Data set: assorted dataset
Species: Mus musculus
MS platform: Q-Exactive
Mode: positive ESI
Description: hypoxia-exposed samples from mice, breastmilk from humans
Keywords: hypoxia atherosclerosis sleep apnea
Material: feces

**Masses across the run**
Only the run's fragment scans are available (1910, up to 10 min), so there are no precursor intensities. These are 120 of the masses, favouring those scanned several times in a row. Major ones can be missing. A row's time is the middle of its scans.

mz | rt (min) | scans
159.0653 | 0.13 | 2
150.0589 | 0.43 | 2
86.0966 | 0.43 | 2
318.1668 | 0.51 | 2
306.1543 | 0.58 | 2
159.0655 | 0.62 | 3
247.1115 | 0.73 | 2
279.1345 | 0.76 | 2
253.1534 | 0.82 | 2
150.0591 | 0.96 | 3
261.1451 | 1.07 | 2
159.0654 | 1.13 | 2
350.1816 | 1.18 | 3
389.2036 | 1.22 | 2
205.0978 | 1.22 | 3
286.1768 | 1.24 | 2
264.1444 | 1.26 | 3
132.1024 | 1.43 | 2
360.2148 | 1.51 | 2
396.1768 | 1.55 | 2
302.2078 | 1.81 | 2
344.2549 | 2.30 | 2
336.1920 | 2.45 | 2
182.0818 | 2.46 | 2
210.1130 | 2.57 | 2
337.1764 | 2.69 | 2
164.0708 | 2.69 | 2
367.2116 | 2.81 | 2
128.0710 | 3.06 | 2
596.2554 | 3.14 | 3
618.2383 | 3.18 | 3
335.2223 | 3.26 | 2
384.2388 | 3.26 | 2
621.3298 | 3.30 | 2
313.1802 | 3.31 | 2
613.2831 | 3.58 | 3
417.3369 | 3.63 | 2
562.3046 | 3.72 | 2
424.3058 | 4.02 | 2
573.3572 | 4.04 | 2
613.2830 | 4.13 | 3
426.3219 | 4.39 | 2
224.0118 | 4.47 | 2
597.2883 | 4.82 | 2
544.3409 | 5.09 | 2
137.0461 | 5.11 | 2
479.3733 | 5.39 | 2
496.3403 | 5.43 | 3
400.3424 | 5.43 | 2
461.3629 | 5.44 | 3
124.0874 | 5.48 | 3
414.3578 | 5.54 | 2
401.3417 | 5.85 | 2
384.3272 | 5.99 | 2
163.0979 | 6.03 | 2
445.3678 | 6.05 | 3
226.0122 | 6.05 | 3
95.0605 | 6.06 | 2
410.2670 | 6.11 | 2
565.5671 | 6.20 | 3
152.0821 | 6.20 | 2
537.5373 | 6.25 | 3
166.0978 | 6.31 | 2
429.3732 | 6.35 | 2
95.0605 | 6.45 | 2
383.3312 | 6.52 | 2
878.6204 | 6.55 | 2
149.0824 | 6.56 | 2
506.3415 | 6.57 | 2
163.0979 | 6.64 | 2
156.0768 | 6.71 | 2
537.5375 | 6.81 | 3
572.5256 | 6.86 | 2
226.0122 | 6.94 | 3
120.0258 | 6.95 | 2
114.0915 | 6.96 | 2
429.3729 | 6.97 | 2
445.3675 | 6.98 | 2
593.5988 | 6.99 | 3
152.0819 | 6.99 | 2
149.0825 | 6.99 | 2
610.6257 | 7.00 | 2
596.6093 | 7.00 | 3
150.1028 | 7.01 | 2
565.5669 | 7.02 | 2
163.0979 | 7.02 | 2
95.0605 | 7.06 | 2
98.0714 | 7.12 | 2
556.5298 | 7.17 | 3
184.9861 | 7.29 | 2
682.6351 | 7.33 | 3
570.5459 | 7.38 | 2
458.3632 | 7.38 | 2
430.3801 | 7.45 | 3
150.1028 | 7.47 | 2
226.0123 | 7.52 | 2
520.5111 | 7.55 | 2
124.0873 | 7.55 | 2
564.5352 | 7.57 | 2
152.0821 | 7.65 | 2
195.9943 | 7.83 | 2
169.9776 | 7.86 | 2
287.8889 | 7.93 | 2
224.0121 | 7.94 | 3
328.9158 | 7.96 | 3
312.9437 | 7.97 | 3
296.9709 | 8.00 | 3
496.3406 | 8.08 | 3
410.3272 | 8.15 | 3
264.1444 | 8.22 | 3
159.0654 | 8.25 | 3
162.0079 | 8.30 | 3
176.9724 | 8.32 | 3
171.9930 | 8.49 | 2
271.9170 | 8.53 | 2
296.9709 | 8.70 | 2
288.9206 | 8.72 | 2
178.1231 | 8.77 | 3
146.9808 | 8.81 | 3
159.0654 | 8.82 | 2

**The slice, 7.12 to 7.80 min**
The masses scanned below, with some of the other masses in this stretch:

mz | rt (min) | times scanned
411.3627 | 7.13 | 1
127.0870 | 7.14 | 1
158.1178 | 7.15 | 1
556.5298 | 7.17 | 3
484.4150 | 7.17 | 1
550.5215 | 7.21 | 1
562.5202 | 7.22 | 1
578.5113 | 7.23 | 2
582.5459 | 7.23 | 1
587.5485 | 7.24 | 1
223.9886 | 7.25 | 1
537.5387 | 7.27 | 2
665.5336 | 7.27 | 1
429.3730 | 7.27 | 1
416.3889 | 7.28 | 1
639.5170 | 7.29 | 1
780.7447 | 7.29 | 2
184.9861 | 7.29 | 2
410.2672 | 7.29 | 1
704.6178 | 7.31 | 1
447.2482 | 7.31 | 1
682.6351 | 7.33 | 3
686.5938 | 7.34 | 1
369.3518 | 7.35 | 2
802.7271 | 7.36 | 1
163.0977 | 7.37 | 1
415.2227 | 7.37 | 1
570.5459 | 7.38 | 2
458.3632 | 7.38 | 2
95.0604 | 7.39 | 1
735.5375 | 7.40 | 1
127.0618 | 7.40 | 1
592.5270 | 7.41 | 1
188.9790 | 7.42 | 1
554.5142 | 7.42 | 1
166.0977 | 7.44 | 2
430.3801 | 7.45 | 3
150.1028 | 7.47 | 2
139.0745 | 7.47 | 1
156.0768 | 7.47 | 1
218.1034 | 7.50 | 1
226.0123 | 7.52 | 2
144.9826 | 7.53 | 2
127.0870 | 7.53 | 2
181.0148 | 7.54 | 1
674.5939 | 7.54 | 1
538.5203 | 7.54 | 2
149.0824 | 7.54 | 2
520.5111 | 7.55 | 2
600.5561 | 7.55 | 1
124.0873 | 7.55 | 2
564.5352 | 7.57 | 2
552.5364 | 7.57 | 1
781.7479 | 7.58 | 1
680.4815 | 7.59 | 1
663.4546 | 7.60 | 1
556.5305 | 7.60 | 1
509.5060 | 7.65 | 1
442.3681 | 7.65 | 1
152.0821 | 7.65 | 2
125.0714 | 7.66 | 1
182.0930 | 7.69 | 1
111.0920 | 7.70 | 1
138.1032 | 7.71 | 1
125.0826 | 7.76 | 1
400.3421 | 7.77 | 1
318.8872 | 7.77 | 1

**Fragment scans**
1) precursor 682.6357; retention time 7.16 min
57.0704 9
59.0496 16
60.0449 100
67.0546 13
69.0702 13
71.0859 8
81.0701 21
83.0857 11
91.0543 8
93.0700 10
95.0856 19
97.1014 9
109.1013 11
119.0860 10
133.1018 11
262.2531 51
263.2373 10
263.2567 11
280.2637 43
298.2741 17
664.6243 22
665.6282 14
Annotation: Composition C42H84NO5+; not identified further.
Fragment ions:
664.6243 C42H82NO4+ loss of H2O
298.2741 C18H36NO2+
280.2637 C18H34NO+
263.2373 C18H31O+
262.2531 C18H32N+
133.1018 C10H13+
119.0860 C9H11+
109.1013 C8H13+
97.1014 C7H13+
95.0856 C7H11+
93.0700 C7H9+
91.0543 C7H7+
83.0857 C6H11+
81.0701 C6H9+
71.0859 C5H11+
69.0702 C5H9+
67.0546 C5H7+
60.0449 C2H6NO+
59.0496 C3H7O+
57.0704 C4H9+

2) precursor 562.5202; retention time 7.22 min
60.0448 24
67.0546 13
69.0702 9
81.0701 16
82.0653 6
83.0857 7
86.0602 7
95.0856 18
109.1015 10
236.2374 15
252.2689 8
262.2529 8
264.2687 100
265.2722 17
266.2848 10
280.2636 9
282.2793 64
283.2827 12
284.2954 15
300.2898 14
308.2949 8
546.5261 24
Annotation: Cer 18:1;O2/18:2, C36H67NO3, [M+H]+; ceramide by its class-specific fragments. Double-bond positions are not determined.
Fragment ions:
308.2949 C20H38NO+
300.2898 C18H38NO2+
284.2954 C18H38NO+
282.2793 C18H36NO+
280.2636 C18H34NO+
266.2848 C18H36N+
264.2687 C18H34N+
262.2529 C18H32N+
252.2689 C17H34N+
236.2374 C16H30N+
109.1015 C8H13+
95.0856 C7H11+
86.0602 C4H8NO+
83.0857 C6H11+
82.0653 C5H8N+
81.0701 C6H9+
69.0702 C5H9+
67.0546 C5H7+
60.0448 C2H6NO+

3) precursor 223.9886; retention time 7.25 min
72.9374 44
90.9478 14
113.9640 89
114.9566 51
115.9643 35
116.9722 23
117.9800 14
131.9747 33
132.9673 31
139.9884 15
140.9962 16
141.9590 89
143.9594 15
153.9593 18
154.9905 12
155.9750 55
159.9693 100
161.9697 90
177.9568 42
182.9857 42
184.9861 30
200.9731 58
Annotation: Reads as inorganic or metal-containing ion.

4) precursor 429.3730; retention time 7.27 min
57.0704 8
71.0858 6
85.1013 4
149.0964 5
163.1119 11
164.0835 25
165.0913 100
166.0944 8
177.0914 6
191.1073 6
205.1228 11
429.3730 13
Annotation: Composition C29H49O2+; not identified further.
Fragment ions:
429.3730 precursor
205.1228 C13H17O2+
191.1073 C12H15O2+
177.0914 C11H13O2+
165.0913 C10H13O2+
164.0835 C10H12O2+•
163.1119 C11H15O+
149.0964 C10H13O+
85.1013 C6H13+
71.0858 C5H11+
57.0704 C4H9+
Chance of each structure for C29H48O2 [M+H]+:
Cc1c(C)c2c(c(C)c1O)CCC(C)(C=CCC(C)CCCC(C)CCCC(C)C)O2 (26%)
something else (74%)

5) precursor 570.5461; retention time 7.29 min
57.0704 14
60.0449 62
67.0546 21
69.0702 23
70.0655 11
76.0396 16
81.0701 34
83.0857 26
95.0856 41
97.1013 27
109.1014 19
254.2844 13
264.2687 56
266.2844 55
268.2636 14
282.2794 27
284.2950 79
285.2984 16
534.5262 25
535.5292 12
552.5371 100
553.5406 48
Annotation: C35H72NO4+; most likely C35H71NO4 as [M+H]+. No structure assigned. Class: Sphingolipids.
Fragment ions:
552.5371 C35H70NO3+ loss of H2O
534.5262 C35H68NO2+ loss of 2 H2O
284.2950 C18H38NO+
282.2794 C18H36NO+
268.2636 C17H34NO+
266.2844 C18H36N+
264.2687 C18H34N+
254.2844 C17H36N+
109.1014 C8H13+
97.1013 C7H13+
95.0856 C7H11+
83.0857 C6H11+
81.0701 C6H9+
76.0396 C2H6NO2+
70.0655 C4H8N+
69.0702 C5H9+
67.0546 C5H7+
60.0449 C2H6NO+
57.0704 C4H9+

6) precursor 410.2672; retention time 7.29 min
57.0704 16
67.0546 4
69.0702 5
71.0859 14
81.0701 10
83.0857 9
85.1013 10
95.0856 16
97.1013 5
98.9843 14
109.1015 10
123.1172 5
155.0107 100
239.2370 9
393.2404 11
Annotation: Tentatively CPA(16:0/0:0), CCCCCCCCCCCCCCCC(=O)OCC1COP(=O)(O)O1 or a related isomer (C19H37O6P, [M+NH4]+).
Fragment ions:
393.2404 C19H38O6P+ loss of NH3
239.2370 C16H31O+ loss of C3H10NO5P
155.0107 C3H8O5P+
123.1172 C9H15+
109.1015 C8H13+
98.9843 H4O4P+
97.1013 C7H13+
95.0856 C7H11+
85.1013 C6H13+
83.0857 C6H11+
81.0701 C6H9+
71.0859 C5H11+
69.0702 C5H9+
67.0546 C5H7+
57.0704 C4H9+
Chance of each structure for C19H37O6P [M+NH4]+:
CPA(16:0/0:0), CCCCCCCCCCCCCCCC(=O)OCC1COP(=O)(O)O1 (41%)
something else (59%)

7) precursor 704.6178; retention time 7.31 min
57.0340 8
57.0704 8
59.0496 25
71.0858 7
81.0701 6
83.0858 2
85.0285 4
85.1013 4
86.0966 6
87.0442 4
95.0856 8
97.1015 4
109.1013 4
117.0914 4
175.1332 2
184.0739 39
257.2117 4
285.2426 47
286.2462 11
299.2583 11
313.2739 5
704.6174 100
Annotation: Low-mass fragments fit 117.0914 C6H13O2+, 109.1013 C8H13+, 97.1015 C7H13+, 95.0856 C7H11+, 87.0442 C4H7O2+, 86.0966 C5H12N+, 85.1013 C6H13+, 85.0285 C4H5O2+, 83.0858 C6H11+, 81.0701 C6H9+, 71.0858 C5H11+, 59.0496 C3H7O+, 57.0704 C4H9+, 57.0340 C3H5O+. No confident formula. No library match.

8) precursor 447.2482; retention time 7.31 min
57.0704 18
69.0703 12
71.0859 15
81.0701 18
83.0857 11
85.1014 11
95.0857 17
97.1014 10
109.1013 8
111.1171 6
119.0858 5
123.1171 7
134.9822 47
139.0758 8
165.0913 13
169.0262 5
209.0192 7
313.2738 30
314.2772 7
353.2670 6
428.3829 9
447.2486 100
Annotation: Low-mass fragments fit 123.1171 C9H15+, 119.0858 C9H11+, 111.1171 C8H15+, 109.1013 C8H13+, 97.1014 C7H13+, 95.0857 C7H11+, 85.1014 C6H13+, 83.0857 C6H11+, 81.0701 C6H9+, 71.0859 C5H11+, 69.0703 C5H9+, 57.0704 C4H9+. Candidate ion formulas, none certain: C20H41NaO7P+, score 0.20. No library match.

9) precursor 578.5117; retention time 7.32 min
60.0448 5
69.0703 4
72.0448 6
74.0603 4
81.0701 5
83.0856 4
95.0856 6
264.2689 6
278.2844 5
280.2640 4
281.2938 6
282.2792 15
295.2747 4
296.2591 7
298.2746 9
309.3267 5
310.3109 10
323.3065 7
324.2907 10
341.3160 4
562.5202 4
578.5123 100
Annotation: Composition C34H69NNaO4+; not identified further. Another ion of the same compound would help confirm this.
Fragment ions:
578.5123 precursor
324.2907 C20H38NO2+
310.3109 C20H40NO+
298.2746 C18H36NO2+
296.2591 C18H34NO2+
282.2792 C18H36NO+
280.2640 C18H34NO+
278.2844 C19H36N+
264.2689 C18H34N+
95.0856 C7H11+
83.0856 C6H11+
81.0701 C6H9+
74.0603 C3H8NO+
72.0448 C3H6NO+
69.0703 C5H9+
60.0448 C2H6NO+

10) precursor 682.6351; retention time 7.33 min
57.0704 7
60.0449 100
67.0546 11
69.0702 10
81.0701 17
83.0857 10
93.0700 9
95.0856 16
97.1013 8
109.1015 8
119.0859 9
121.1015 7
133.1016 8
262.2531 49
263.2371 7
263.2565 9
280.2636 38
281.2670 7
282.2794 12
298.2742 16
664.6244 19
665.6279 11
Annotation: C42H84NO5+; most likely C42H83NO5 as [M+H]+. No structure assigned.
Fragment ions:
664.6244 C42H82NO4+ loss of H2O
298.2742 C18H36NO2+
282.2794 C18H36NO+
280.2636 C18H34NO+
263.2371 C18H31O+
262.2531 C18H32N+
133.1016 C10H13+
121.1015 C9H13+
119.0859 C9H11+
109.1015 C8H13+
97.1013 C7H13+
95.0856 C7H11+
93.0700 C7H9+
83.0857 C6H11+
81.0701 C6H9+
69.0702 C5H9+
67.0546 C5H7+
60.0449 C2H6NO+
57.0704 C4H9+

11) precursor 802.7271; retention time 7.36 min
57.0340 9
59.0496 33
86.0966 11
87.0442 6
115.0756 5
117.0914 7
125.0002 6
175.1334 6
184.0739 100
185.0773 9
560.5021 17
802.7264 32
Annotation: Low-mass fragments fit 117.0914 C6H13O2+, 115.0756 C6H11O2+, 87.0442 C4H7O2+, 86.0966 C5H12N+, 59.0496 C3H7O+, 57.0340 C3H5O+. No confident formula. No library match.

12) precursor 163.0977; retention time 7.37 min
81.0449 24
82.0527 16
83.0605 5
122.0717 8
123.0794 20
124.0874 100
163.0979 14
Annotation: Composition C8H11N4+; not identified further.
Fragment ions:
163.0979 precursor
124.0874 C6H10N3+ loss of C2HN
123.0794 C6H9N3+•
122.0717 C6H8N3+ loss of C2H3N
83.0605 C4H7N2+ loss of C4H4N2
81.0449 C4H5N2+ loss of C4H6N2

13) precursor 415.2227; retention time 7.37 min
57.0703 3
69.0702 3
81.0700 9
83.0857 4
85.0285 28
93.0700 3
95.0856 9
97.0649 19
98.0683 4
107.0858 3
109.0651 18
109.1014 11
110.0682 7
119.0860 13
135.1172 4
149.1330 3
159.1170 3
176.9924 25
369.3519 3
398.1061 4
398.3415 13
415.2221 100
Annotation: Elutes with scan 6, and together they fit one molecule, C19H37O6P, as [M+NH4]+ there and [M+Na]+ here. Tentatively CPA(16:0/0:0), CCCCCCCCCCCCCCCC(=O)OCC1COP(=O)(O)O1 or a related isomer (C19H37O6P, [M+Na]+). Another ion of the same compound would help confirm this.
Fragment ions:
415.2221 precursor
176.9924 C3H7NaO5P+
159.1170 C12H15+
149.1330 C11H17+
135.1172 C10H15+
119.0860 C9H11+
109.1014 C8H13+
109.0651 C7H9O+
107.0858 C8H11+
97.0649 C6H9O+
95.0856 C7H11+
93.0700 C7H9+
85.0285 C4H5O2+
83.0857 C6H11+
81.0700 C6H9+
69.0702 C5H9+
57.0703 C4H9+

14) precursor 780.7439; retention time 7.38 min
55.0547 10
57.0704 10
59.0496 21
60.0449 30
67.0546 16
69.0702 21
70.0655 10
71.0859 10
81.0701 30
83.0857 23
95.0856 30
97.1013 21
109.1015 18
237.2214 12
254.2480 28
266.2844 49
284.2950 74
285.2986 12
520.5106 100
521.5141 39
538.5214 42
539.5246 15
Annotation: Tentatively CCCCCCCCCCCCCCCC(O)C(CO)NC(=O)CC(CCCCCCCCCCCCC)OC(=O)CCCCCCCCCCCCCC or a related isomer (C49H97NO5, [M+H]+).
Fragment ions:
538.5214 C34H68NO3+
520.5106 C34H66NO2+
284.2950 C18H38NO+
266.2844 C18H36N+
254.2480 C16H32NO+
237.2214 C16H29O+
109.1015 C8H13+
97.1013 C7H13+
95.0856 C7H11+
83.0857 C6H11+
81.0701 C6H9+
71.0859 C5H11+
70.0655 C4H8N+
69.0702 C5H9+
67.0546 C5H7+
60.0449 C2H6NO+
59.0496 C3H7O+
57.0704 C4H9+
55.0547 C4H7+
Chance of each structure for C49H97NO5 [M+H]+:
CCCCCCCCCCCCCCCC(O)C(CO)NC(=O)CC(CCCCCCCCCCCCC)OC(=O)CCCCCCCCCCCCCC (41%)
something else (59%)

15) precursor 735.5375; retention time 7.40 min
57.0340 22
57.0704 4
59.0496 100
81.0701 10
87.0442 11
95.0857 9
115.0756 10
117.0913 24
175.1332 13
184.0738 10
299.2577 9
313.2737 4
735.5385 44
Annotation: Low-mass fragments fit 117.0913 C6H13O2+, 115.0756 C6H11O2+, 95.0857 C7H11+, 87.0442 C4H7O2+, 81.0701 C6H9+, 59.0496 C3H7O+, 57.0340 C3H5O+. Candidate ion formulas, none certain: C43H75O9+, score 0.12; C38H75N2O11+, score 0.11; C50H71O4+, score 0.08. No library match.

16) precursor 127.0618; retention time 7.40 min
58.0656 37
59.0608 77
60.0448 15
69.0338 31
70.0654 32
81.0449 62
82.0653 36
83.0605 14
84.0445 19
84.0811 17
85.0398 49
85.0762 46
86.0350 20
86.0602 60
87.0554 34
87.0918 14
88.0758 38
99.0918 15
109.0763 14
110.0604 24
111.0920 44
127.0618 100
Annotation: C4H7N4O+; most likely C4H6N4O as [M+H]+. No structure assigned.

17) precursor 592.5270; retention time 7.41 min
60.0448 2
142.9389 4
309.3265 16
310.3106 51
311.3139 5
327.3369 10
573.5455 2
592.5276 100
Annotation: Comes out with scan 5, and the two masses fit one molecule, C35H71NO4, as [M+H]+ there and [M+Na]+ here. Likely the lipid Cer 35:0;O3 (C35H71NO4, [M+Na]+). Another ion of the same compound would help confirm this.
Fragment ions:
592.5276 precursor
310.3106 C20H40NO+
60.0448 C2H6NO+

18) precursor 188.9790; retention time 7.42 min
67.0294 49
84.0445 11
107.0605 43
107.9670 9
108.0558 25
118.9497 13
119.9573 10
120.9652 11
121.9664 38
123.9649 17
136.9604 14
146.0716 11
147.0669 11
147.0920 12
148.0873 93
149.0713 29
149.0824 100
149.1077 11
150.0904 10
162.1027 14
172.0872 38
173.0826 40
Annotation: No confident formula. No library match.

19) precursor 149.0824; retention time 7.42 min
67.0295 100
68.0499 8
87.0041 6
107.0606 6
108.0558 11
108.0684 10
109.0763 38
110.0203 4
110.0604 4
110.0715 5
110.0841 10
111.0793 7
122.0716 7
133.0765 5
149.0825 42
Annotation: Composition C7H9N4+; not identified further.
Fragment ions:
149.0825 precursor
122.0716 C6H8N3+ loss of HCN
110.0715 C5H8N3+ loss of C2HN
109.0763 C6H9N2+ loss of CN2
108.0684 C6H8N2+•
108.0558 C5H6N3+ loss of C2H3N
107.0606 C6H7N2+ loss of CH2N2
68.0499 C4H6N+ loss of C3H3N3
67.0295 C3H3N2+ loss of C4H6N2
Chance of each structure for C7H8N4 [M+H]+:
(2,6-dimethylpyrimidin-4-yl)cyanamide, Cc1cc(NC#N)nc(C)n1 (8%)
Cc1nc(C)nc(CC#N)n1 (in silico) (3%)
something else (89%)

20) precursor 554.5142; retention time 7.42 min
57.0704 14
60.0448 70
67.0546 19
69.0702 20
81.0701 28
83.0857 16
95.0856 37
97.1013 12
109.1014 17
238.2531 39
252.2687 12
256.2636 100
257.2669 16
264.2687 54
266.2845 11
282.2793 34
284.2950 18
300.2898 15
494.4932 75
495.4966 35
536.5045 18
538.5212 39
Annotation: Likely the lipid Cer 34:1;O3 (C34H67NO4, [M+H]+).
Fragment ions:
536.5045 C34H66NO3+ loss of H2O
494.4932 C32H64NO2+ loss of C2H4O2
300.2898 C18H38NO2+
284.2950 C18H38NO+
282.2793 C18H36NO+
266.2845 C18H36N+
264.2687 C18H34N+
256.2636 C16H34NO+
252.2687 C17H34N+
238.2531 C16H32N+
109.1014 C8H13+
97.1013 C7H13+
95.0856 C7H11+
83.0857 C6H11+
81.0701 C6H9+
69.0702 C5H9+
67.0546 C5H7+
60.0448 C2H6NO+
57.0704 C4H9+

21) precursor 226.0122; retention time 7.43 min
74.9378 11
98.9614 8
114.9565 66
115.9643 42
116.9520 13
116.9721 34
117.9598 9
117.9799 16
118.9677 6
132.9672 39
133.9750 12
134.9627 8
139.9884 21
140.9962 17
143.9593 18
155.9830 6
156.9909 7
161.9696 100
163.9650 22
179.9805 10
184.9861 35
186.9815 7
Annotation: Reads as inorganic or metal-containing ion.

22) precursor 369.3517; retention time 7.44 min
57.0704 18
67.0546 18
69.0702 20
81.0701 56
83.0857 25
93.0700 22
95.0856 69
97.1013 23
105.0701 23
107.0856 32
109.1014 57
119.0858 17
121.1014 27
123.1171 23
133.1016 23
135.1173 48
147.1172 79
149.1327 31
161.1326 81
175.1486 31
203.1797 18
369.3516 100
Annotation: Composition C27H45+; not identified further.
Fragment ions:
369.3516 precursor
203.1797 C15H23+ loss of C12H22
175.1486 C13H19+ loss of C14H26
161.1326 C12H17+
149.1327 C11H17+
147.1172 C11H15+
135.1173 C10H15+
133.1016 C10H13+
123.1171 C9H15+
121.1014 C9H13+
119.0858 C9H11+
109.1014 C8H13+
107.0856 C8H11+
105.0701 C8H9+
97.1013 C7H13+
95.0856 C7H11+
93.0700 C7H9+
83.0857 C6H11+
81.0701 C6H9+
69.0702 C5H9+
67.0546 C5H7+
57.0704 C4H9+

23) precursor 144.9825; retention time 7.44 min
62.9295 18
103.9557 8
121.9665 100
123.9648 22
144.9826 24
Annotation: Reads as inorganic or metal-containing ion.

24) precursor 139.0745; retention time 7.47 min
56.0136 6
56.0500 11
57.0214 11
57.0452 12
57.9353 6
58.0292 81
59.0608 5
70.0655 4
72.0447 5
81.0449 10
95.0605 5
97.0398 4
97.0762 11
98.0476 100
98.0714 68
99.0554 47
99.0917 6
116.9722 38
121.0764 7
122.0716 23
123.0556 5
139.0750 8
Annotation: Low-mass fragments fit 123.0556 C6H7N2O+, 122.0716 C6H8N3+, 99.0554 C4H7N2O+, 98.0714 C4H8N3+, 97.0762 C5H9N2+, 95.0605 C5H7N2+, 81.0449 C4H5N2+, 59.0608 C2H7N2+. No confident formula. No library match.

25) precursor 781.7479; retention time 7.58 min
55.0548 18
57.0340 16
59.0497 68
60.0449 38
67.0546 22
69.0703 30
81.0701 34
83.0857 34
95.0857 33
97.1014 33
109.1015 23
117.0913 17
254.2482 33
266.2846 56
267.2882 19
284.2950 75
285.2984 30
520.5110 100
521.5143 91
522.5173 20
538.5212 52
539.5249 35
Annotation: Tentative composition C49H98NO5+. The selected precursor is its M+1 isotope peak.

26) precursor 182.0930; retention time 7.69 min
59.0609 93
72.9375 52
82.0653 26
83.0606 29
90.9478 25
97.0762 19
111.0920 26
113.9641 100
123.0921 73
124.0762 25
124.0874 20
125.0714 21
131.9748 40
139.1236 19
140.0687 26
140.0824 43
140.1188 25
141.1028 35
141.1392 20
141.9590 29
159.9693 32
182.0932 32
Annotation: Precursor loses C2H2O to 140.0824. Low-mass fragments fit 125.0714 C6H9N2O+, 124.0762 C7H10NO+, 123.0921 C7H11N2+, 111.0920 C6H11N2+, 97.0762 C5H9N2+, 83.0606 C4H7N2+, 82.0653 C5H8N+, 59.0609 C2H7N2+. No confident formula. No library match.

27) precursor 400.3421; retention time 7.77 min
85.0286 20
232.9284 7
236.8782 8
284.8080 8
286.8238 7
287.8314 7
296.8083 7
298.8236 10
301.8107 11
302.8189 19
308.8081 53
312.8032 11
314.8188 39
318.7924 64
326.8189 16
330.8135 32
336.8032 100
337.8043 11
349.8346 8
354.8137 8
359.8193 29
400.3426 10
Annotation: Composition C23H46NO4+; not identified further. Much of the strong signal is not assigned to this ion.

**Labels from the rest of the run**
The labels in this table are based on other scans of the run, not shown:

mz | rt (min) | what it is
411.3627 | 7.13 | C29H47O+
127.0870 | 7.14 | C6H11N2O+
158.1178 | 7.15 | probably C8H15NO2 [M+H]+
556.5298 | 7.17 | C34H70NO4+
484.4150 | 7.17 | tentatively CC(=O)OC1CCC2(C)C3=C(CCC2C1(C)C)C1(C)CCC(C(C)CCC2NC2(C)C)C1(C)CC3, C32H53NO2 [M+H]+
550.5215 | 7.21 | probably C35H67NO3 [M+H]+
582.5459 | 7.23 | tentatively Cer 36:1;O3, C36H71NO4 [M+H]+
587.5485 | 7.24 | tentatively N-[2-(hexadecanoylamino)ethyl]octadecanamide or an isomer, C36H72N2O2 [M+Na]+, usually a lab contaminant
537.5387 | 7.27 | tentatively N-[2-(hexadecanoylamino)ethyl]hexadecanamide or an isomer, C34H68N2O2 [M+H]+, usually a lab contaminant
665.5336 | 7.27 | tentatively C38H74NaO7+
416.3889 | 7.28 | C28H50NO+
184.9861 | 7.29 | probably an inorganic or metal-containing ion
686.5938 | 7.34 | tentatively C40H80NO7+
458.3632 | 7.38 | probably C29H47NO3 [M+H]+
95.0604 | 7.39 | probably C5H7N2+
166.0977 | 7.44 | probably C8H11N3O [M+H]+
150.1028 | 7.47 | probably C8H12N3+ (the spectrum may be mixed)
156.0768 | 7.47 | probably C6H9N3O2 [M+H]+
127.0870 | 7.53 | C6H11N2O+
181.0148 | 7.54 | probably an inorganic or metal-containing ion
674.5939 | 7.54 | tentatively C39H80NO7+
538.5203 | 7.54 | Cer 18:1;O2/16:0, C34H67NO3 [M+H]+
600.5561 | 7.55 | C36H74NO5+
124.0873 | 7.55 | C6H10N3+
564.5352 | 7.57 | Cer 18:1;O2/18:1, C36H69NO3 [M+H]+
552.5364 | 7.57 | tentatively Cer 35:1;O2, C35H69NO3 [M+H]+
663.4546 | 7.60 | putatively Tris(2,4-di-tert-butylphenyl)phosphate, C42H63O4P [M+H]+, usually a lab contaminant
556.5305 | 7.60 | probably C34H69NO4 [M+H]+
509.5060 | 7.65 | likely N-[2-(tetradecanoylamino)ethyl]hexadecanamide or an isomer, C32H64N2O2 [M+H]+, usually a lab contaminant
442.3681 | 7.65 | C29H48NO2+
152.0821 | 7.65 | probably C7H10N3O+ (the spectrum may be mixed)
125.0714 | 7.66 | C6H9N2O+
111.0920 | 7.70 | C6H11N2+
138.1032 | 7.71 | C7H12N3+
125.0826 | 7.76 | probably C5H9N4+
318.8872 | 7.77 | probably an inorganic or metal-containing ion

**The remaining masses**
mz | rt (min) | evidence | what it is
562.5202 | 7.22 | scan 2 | Cer 18:1;O2/18:2, C36H67NO3 [M+H]+
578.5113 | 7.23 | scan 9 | probably C34H69NNaO4+
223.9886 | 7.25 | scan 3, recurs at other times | probably an inorganic or metal-containing ion (perhaps background, or a peak's tail)
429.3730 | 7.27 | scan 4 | C29H49O2+
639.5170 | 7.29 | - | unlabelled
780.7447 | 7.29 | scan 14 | tentatively CCCCCCCCCCCCCCCC(O)C(CO)NC(=O)CC(CCCCCCCCCCCCC)OC(=O)CCCCCCCCCCCCCC or an isomer, C49H97NO5 [M+H]+
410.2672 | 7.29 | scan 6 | tentatively CPA(16:0/0:0) or an isomer, C19H37O6P [M+NH4]+
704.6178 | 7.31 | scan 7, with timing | probably [M+Na]+ of the molecule that gives 682.6351 (C42H83NO5)
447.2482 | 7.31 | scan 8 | unlabelled
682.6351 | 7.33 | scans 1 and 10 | probably C42H83NO5 [M+H]+
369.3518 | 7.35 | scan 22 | C27H45+
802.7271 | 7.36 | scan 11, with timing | probably [M+Na]+ of the molecule that gives 780.7447 (C49H97NO5)
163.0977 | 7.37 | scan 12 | C8H11N4+
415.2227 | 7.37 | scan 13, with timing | probably [M+Na]+ of the molecule that gives 410.2672 (tentatively CPA(16:0/0:0) or an isomer)
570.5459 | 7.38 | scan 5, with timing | probably [M+H]+ of the molecule that gives 592.5270 (likely Cer 35:0;O3)
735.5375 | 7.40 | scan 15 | unlabelled
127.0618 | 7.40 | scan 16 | probably C4H6N4O [M+H]+
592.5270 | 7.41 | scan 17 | likely Cer 35:0;O3, C35H71NO4 [M+Na]+
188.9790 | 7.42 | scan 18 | unlabelled
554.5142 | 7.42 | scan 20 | likely Cer 34:1;O3, C34H67NO4 [M+H]+
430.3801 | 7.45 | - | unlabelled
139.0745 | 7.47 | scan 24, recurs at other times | unlabelled (perhaps background, or a peak's tail)
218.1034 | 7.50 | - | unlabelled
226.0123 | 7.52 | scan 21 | probably an inorganic or metal-containing ion
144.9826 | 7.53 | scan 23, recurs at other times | probably an inorganic or metal-containing ion (perhaps background, or a peak's tail)
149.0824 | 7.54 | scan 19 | C7H9N4+
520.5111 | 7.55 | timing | probably [M+H-H2O]+ of the molecule that gives 538.5203 (Cer 18:1;O2/16:0)
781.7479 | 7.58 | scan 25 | perhaps an isotope peak of C49H98NO5+
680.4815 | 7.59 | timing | probably [M+NH4]+ of the molecule that gives 663.4546 (putatively Tris(2,4-di-tert-butylphenyl)phosphate), usually a lab contaminant
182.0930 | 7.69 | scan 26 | unlabelled
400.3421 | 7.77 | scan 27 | probably C23H46NO4+ (the spectrum may be mixed)

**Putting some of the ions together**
- At 7.29 min, 2 masses probably come from one molecule, tentatively CCCCCCCCCCCCCCCC(O)C(CO)NC(=O)CC(CCCCCCCCCCCCC)OC(=O)CCCCCCCCCCCCCC or an isomer (C49H97NO5): 780.7447 [M+H]+ and 802.7271 [M+Na]+.
- At 7.29 min, 2 masses probably come from one molecule, tentatively CPA(16:0/0:0) or an isomer (C19H37O6P): 410.2672 [M+NH4]+ and 415.2227 [M+Na]+.
- At 7.33 min, 2 masses probably come from one molecule, C42H83NO5: 682.6351 [M+H]+ and 704.6178 [M+Na]+.
- At 7.41 min, 2 masses probably come from one molecule, likely Cer 35:0;O3 (C35H71NO4): 592.5270 [M+Na]+ and 570.5459 [M+H]+.
- At 7.54 min, 2 masses probably come from one molecule, Cer 18:1;O2/16:0 (C34H67NO3): 538.5203 [M+H]+ and 520.5111 [M+H-H2O]+.
- At 7.60 min, 2 masses probably come from one molecule, putatively Tris(2,4-di-tert-butylphenyl)phosphate (C42H63O4P), usually a lab contaminant: 663.4546 [M+H]+ and 680.4815 [M+NH4]+.